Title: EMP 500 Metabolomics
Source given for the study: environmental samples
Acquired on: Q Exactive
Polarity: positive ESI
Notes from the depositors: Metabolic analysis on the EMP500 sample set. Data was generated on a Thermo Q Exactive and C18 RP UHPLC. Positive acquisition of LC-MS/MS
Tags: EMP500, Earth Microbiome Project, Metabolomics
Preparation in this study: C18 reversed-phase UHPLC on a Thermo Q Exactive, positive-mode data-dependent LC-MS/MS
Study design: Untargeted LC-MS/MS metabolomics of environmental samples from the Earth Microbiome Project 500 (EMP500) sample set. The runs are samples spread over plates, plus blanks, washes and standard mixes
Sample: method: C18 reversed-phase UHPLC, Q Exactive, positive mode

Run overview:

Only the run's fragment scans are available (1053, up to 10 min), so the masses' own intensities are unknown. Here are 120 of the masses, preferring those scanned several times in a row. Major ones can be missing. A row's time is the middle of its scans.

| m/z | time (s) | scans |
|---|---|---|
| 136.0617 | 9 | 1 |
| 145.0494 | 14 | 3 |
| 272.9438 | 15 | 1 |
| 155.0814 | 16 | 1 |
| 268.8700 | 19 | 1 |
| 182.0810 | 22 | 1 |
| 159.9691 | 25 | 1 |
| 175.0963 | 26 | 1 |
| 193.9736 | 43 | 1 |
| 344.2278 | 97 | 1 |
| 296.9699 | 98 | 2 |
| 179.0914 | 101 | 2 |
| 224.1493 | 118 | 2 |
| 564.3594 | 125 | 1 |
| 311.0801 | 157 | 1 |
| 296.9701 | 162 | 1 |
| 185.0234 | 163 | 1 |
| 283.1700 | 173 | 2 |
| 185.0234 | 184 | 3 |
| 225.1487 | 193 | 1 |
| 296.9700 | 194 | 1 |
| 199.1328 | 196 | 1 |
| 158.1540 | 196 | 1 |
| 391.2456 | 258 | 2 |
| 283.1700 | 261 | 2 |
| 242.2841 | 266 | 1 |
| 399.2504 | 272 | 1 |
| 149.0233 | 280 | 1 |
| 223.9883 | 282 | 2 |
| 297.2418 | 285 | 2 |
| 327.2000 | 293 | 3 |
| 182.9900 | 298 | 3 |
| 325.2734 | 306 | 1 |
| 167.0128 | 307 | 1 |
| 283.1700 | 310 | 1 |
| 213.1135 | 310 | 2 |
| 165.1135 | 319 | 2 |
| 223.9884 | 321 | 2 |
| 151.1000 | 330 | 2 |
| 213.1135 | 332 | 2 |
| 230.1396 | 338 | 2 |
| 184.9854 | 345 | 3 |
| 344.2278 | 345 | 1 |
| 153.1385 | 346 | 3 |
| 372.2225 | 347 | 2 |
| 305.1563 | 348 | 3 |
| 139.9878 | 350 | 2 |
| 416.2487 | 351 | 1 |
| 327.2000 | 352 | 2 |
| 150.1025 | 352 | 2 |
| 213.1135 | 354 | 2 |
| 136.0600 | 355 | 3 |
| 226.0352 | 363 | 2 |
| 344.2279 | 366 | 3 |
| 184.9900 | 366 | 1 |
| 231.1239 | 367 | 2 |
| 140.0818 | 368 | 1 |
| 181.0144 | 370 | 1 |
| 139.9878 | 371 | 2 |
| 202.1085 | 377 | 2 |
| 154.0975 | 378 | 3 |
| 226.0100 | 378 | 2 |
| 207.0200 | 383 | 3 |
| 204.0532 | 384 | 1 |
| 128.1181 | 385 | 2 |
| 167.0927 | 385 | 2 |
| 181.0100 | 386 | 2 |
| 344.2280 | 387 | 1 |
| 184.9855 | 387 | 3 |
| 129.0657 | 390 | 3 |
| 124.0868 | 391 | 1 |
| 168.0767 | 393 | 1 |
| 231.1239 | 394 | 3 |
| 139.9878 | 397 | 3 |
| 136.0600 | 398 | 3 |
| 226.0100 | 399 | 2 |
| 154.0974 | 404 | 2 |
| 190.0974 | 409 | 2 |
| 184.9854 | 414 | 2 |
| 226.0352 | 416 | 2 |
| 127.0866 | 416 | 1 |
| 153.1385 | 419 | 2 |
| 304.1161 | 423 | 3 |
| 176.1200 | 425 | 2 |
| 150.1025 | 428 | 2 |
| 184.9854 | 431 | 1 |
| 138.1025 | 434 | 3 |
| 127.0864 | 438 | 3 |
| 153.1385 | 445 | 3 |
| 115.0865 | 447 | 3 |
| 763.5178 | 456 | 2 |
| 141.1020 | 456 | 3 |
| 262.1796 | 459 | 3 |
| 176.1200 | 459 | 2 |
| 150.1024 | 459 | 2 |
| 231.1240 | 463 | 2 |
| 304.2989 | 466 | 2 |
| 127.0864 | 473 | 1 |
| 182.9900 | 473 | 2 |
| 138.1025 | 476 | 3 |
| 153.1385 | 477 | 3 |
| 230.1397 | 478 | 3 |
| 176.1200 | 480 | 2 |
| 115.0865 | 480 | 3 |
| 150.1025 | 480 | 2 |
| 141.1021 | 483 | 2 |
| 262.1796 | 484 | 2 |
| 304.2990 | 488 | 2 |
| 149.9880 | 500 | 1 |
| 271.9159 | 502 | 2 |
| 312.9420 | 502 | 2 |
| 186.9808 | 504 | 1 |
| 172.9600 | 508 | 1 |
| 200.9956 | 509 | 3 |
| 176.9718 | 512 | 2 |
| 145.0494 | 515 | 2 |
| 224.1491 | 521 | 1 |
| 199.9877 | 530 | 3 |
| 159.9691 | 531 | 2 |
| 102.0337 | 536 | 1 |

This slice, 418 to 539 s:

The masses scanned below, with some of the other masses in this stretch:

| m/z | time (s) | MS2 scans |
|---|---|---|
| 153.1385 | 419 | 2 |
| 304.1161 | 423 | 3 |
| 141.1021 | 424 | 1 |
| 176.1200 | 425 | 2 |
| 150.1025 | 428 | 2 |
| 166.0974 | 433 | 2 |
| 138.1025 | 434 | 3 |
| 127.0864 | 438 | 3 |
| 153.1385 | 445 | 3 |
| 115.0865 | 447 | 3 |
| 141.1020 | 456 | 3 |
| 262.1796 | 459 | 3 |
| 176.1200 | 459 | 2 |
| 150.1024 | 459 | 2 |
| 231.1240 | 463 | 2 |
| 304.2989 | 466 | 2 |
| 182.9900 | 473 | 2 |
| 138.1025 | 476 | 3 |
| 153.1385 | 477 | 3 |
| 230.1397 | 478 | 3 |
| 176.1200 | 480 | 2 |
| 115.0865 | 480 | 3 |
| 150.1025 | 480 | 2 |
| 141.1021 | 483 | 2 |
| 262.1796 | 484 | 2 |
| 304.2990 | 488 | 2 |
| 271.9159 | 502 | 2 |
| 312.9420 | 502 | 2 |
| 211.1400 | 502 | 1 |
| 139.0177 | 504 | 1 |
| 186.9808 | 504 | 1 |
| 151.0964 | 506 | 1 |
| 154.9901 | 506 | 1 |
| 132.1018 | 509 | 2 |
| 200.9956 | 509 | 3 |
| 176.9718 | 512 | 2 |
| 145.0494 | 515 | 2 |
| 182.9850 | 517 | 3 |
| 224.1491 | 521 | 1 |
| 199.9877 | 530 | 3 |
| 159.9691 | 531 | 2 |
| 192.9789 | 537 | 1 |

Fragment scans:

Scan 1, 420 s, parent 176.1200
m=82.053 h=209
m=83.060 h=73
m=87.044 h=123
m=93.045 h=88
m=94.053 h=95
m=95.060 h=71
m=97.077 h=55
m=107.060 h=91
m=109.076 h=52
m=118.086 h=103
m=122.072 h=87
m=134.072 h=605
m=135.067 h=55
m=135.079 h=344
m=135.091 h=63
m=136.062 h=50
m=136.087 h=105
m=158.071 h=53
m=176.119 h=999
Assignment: Assigned ions: 136.087 C7H10N3+, 134.072 C7H8N3+, 122.072 C6H8N3+, 107.060 C6H7N2+, 93.045 C5H5N2+, 83.060 C4H7N2+. Ion C10H14N3+, likely [M+H]+ of C10H13N3; structure open.

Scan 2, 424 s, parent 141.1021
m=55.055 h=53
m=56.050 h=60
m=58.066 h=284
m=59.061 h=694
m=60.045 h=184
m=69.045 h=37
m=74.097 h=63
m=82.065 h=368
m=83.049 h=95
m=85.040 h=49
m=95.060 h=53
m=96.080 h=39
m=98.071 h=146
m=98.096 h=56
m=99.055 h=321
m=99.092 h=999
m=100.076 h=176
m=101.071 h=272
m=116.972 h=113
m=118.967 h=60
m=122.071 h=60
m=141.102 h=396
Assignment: Assigned ions: 99.092 C5H11N2+, 82.065 C5H8N+, 59.061 C2H7N2+. Ion formula C7H13N2O+; adduct and structure open.

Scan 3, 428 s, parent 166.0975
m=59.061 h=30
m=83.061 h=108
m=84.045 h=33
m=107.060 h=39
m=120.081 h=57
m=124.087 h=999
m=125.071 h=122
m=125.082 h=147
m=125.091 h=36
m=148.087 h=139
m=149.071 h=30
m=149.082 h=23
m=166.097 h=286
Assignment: Assigned product ions: 148.087 C8H10N3+, 125.071 C6H9N2O+, 124.087 C6H10N3+, 83.061 C4H7N2+. Ion C8H12N3O+, likely [M+H]+ of C8H11N3O; structure open.
Chance of each structure for C8H11N3O [M+H]+:
  N-(2,5-dimethylpyrimidin-4-yl)acetamide, CC(=O)Nc1nc(C)ncc1C (in silico), p=9%
  CC(=O)Nc1cnc(C)nc1C (in silico), p=4%
  CC(=O)Nc1nc(C)cnc1C (in silico), p=4%
  none of these, p=83%

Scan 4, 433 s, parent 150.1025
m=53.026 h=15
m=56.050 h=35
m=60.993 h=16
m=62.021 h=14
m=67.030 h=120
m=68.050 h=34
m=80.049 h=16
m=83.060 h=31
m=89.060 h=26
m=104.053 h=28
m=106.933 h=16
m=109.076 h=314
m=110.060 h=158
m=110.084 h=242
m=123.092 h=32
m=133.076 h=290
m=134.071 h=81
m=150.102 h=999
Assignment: Peaks explained: 133.076 C8H9N2+, 109.076 C6H9N2+, 67.030 C3H3N2+. Ion formula C8H12N3+; adduct and structure open.

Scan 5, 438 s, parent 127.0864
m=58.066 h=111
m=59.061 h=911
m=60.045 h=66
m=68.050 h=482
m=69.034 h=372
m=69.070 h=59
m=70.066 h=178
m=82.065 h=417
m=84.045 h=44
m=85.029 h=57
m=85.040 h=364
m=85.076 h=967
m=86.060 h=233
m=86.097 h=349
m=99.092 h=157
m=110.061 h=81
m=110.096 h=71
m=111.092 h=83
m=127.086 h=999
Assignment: Peaks explained: 85.076 C4H9N2+, 85.040 C3H5N2O+, 82.065 C5H8N+, 69.034 C4H5O+, 68.050 C4H6N+, 59.061 C2H7N2+. Ion formula C6H11N2O+; adduct and structure open.

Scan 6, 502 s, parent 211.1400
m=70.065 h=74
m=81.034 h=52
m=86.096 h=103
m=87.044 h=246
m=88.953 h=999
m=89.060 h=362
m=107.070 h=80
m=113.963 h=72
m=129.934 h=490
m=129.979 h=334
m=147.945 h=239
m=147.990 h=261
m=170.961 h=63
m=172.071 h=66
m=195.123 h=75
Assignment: By mass alone: 89.060 C4H9O2+, 87.044 C4H7O2+, 86.096 C5H12N+, 70.065 C4H8N+.

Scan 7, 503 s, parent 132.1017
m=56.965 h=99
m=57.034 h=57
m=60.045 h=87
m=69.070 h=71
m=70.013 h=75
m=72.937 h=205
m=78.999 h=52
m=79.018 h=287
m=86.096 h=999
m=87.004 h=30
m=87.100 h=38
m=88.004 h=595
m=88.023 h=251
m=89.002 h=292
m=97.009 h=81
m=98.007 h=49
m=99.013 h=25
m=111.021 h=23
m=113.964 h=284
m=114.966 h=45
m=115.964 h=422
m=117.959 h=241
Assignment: Precursor loses CH2O2 to 86.096. Assigned ions: 86.096 C5H12N+, 60.045 C2H6NO+. Ion C6H14NO2+, likely [M+H]+ of C6H13NO2; structure open. Some main peaks are unassigned, so the spectrum may be mixed.

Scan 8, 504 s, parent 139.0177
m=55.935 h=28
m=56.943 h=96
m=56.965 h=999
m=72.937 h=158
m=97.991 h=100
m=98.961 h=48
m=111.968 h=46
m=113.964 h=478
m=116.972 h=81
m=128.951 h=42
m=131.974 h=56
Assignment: Likely inorganic or metal-containing ion.

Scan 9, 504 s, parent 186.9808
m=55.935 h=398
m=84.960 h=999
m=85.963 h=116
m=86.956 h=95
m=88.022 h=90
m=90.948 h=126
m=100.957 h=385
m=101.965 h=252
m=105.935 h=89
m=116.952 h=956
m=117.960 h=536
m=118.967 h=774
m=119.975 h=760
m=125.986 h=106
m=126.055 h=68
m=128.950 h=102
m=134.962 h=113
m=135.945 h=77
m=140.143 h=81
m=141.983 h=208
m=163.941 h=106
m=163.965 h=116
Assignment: Likely inorganic or metal-containing ion.

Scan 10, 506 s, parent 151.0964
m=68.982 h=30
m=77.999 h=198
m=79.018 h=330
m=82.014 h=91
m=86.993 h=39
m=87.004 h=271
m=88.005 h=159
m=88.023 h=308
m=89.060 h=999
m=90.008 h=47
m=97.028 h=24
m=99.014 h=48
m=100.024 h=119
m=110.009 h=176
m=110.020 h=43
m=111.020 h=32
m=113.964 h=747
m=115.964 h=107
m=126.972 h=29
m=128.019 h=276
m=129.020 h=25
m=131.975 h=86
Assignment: Tentatively Triethylene glycol, OCCOCCOCCO (C6H14O4, [M+H]+). Some main peaks are unassigned, so the spectrum may be mixed.

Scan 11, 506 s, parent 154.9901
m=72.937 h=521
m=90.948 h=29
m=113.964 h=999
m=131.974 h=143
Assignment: Likely inorganic or metal-containing ion.

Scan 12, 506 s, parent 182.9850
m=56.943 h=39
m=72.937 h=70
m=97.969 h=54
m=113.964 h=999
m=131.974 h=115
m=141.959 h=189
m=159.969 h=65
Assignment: Likely inorganic or metal-containing ion.

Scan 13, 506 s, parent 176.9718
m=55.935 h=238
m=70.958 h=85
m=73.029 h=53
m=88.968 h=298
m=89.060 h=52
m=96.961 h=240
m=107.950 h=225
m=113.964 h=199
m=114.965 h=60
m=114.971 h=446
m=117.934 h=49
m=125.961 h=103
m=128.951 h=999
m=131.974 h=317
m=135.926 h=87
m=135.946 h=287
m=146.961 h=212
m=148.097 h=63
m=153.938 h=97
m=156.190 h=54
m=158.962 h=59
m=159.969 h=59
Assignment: Likely inorganic or metal-containing ion.

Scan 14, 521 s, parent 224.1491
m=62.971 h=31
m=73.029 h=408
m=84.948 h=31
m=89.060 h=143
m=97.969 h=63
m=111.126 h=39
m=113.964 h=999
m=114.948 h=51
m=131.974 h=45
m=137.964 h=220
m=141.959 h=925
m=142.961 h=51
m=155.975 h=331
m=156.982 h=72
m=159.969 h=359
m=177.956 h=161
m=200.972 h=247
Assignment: Fragment formulas: 89.060 C4H9O2+, 73.029 C3H5O2+. Best ion formula, uncertain: C9H22NO5+. Some main peaks are unassigned, so the spectrum may be mixed.

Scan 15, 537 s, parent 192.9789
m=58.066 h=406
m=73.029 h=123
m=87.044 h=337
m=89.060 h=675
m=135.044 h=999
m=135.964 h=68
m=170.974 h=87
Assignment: By mass alone: 73.029 C3H5O2+.

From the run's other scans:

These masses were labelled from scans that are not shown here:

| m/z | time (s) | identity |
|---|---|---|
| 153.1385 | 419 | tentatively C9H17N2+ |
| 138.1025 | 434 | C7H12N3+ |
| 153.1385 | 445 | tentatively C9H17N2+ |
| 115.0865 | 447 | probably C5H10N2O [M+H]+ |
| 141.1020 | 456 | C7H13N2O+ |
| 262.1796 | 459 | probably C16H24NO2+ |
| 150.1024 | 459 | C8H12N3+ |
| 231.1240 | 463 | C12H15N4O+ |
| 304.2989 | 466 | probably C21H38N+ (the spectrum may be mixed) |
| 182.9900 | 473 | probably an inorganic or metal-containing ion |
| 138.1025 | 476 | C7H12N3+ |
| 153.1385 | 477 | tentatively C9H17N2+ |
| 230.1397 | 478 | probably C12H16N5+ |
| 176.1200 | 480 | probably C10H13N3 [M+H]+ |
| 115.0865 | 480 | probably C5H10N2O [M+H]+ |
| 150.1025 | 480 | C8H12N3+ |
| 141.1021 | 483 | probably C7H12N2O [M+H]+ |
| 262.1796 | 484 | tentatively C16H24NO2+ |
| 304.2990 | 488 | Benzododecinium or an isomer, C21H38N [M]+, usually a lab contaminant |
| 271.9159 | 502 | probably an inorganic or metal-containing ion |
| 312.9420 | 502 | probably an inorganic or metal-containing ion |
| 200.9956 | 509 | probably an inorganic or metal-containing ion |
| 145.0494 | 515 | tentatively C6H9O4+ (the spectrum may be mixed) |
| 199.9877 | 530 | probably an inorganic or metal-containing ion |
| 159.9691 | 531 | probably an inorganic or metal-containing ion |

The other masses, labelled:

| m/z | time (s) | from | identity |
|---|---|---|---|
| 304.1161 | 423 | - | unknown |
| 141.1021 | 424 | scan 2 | C7H13N2O+ |
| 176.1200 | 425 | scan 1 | probably C10H13N3 [M+H]+ |
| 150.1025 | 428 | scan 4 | C8H12N3+ |
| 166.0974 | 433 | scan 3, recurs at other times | probably C8H11N3O [M+H]+ (perhaps background, or a peak's tail) |
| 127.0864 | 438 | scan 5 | C6H11N2O+ |
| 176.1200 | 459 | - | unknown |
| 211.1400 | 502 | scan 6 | unknown |
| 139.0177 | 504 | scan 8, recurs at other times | probably an inorganic or metal-containing ion (perhaps background, or a peak's tail) |
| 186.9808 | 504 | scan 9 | probably an inorganic or metal-containing ion |
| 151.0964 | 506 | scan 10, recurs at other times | tentatively Triethylene glycol, C6H14O4 [M+H]+ (the spectrum may be mixed), usually a lab contaminant (perhaps background, or a peak's tail) |
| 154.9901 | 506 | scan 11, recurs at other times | probably an inorganic or metal-containing ion (perhaps background, or a peak's tail) |
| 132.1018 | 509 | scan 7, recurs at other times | probably C6H13NO2 [M+H]+ (the spectrum may be mixed) (perhaps background, or a peak's tail) |
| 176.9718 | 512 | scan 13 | probably an inorganic or metal-containing ion |
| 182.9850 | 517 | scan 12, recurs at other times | probably an inorganic or metal-containing ion (perhaps background, or a peak's tail) |
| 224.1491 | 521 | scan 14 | tentatively C9H22NO5+ (the spectrum may be mixed) |
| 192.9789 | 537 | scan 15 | unknown |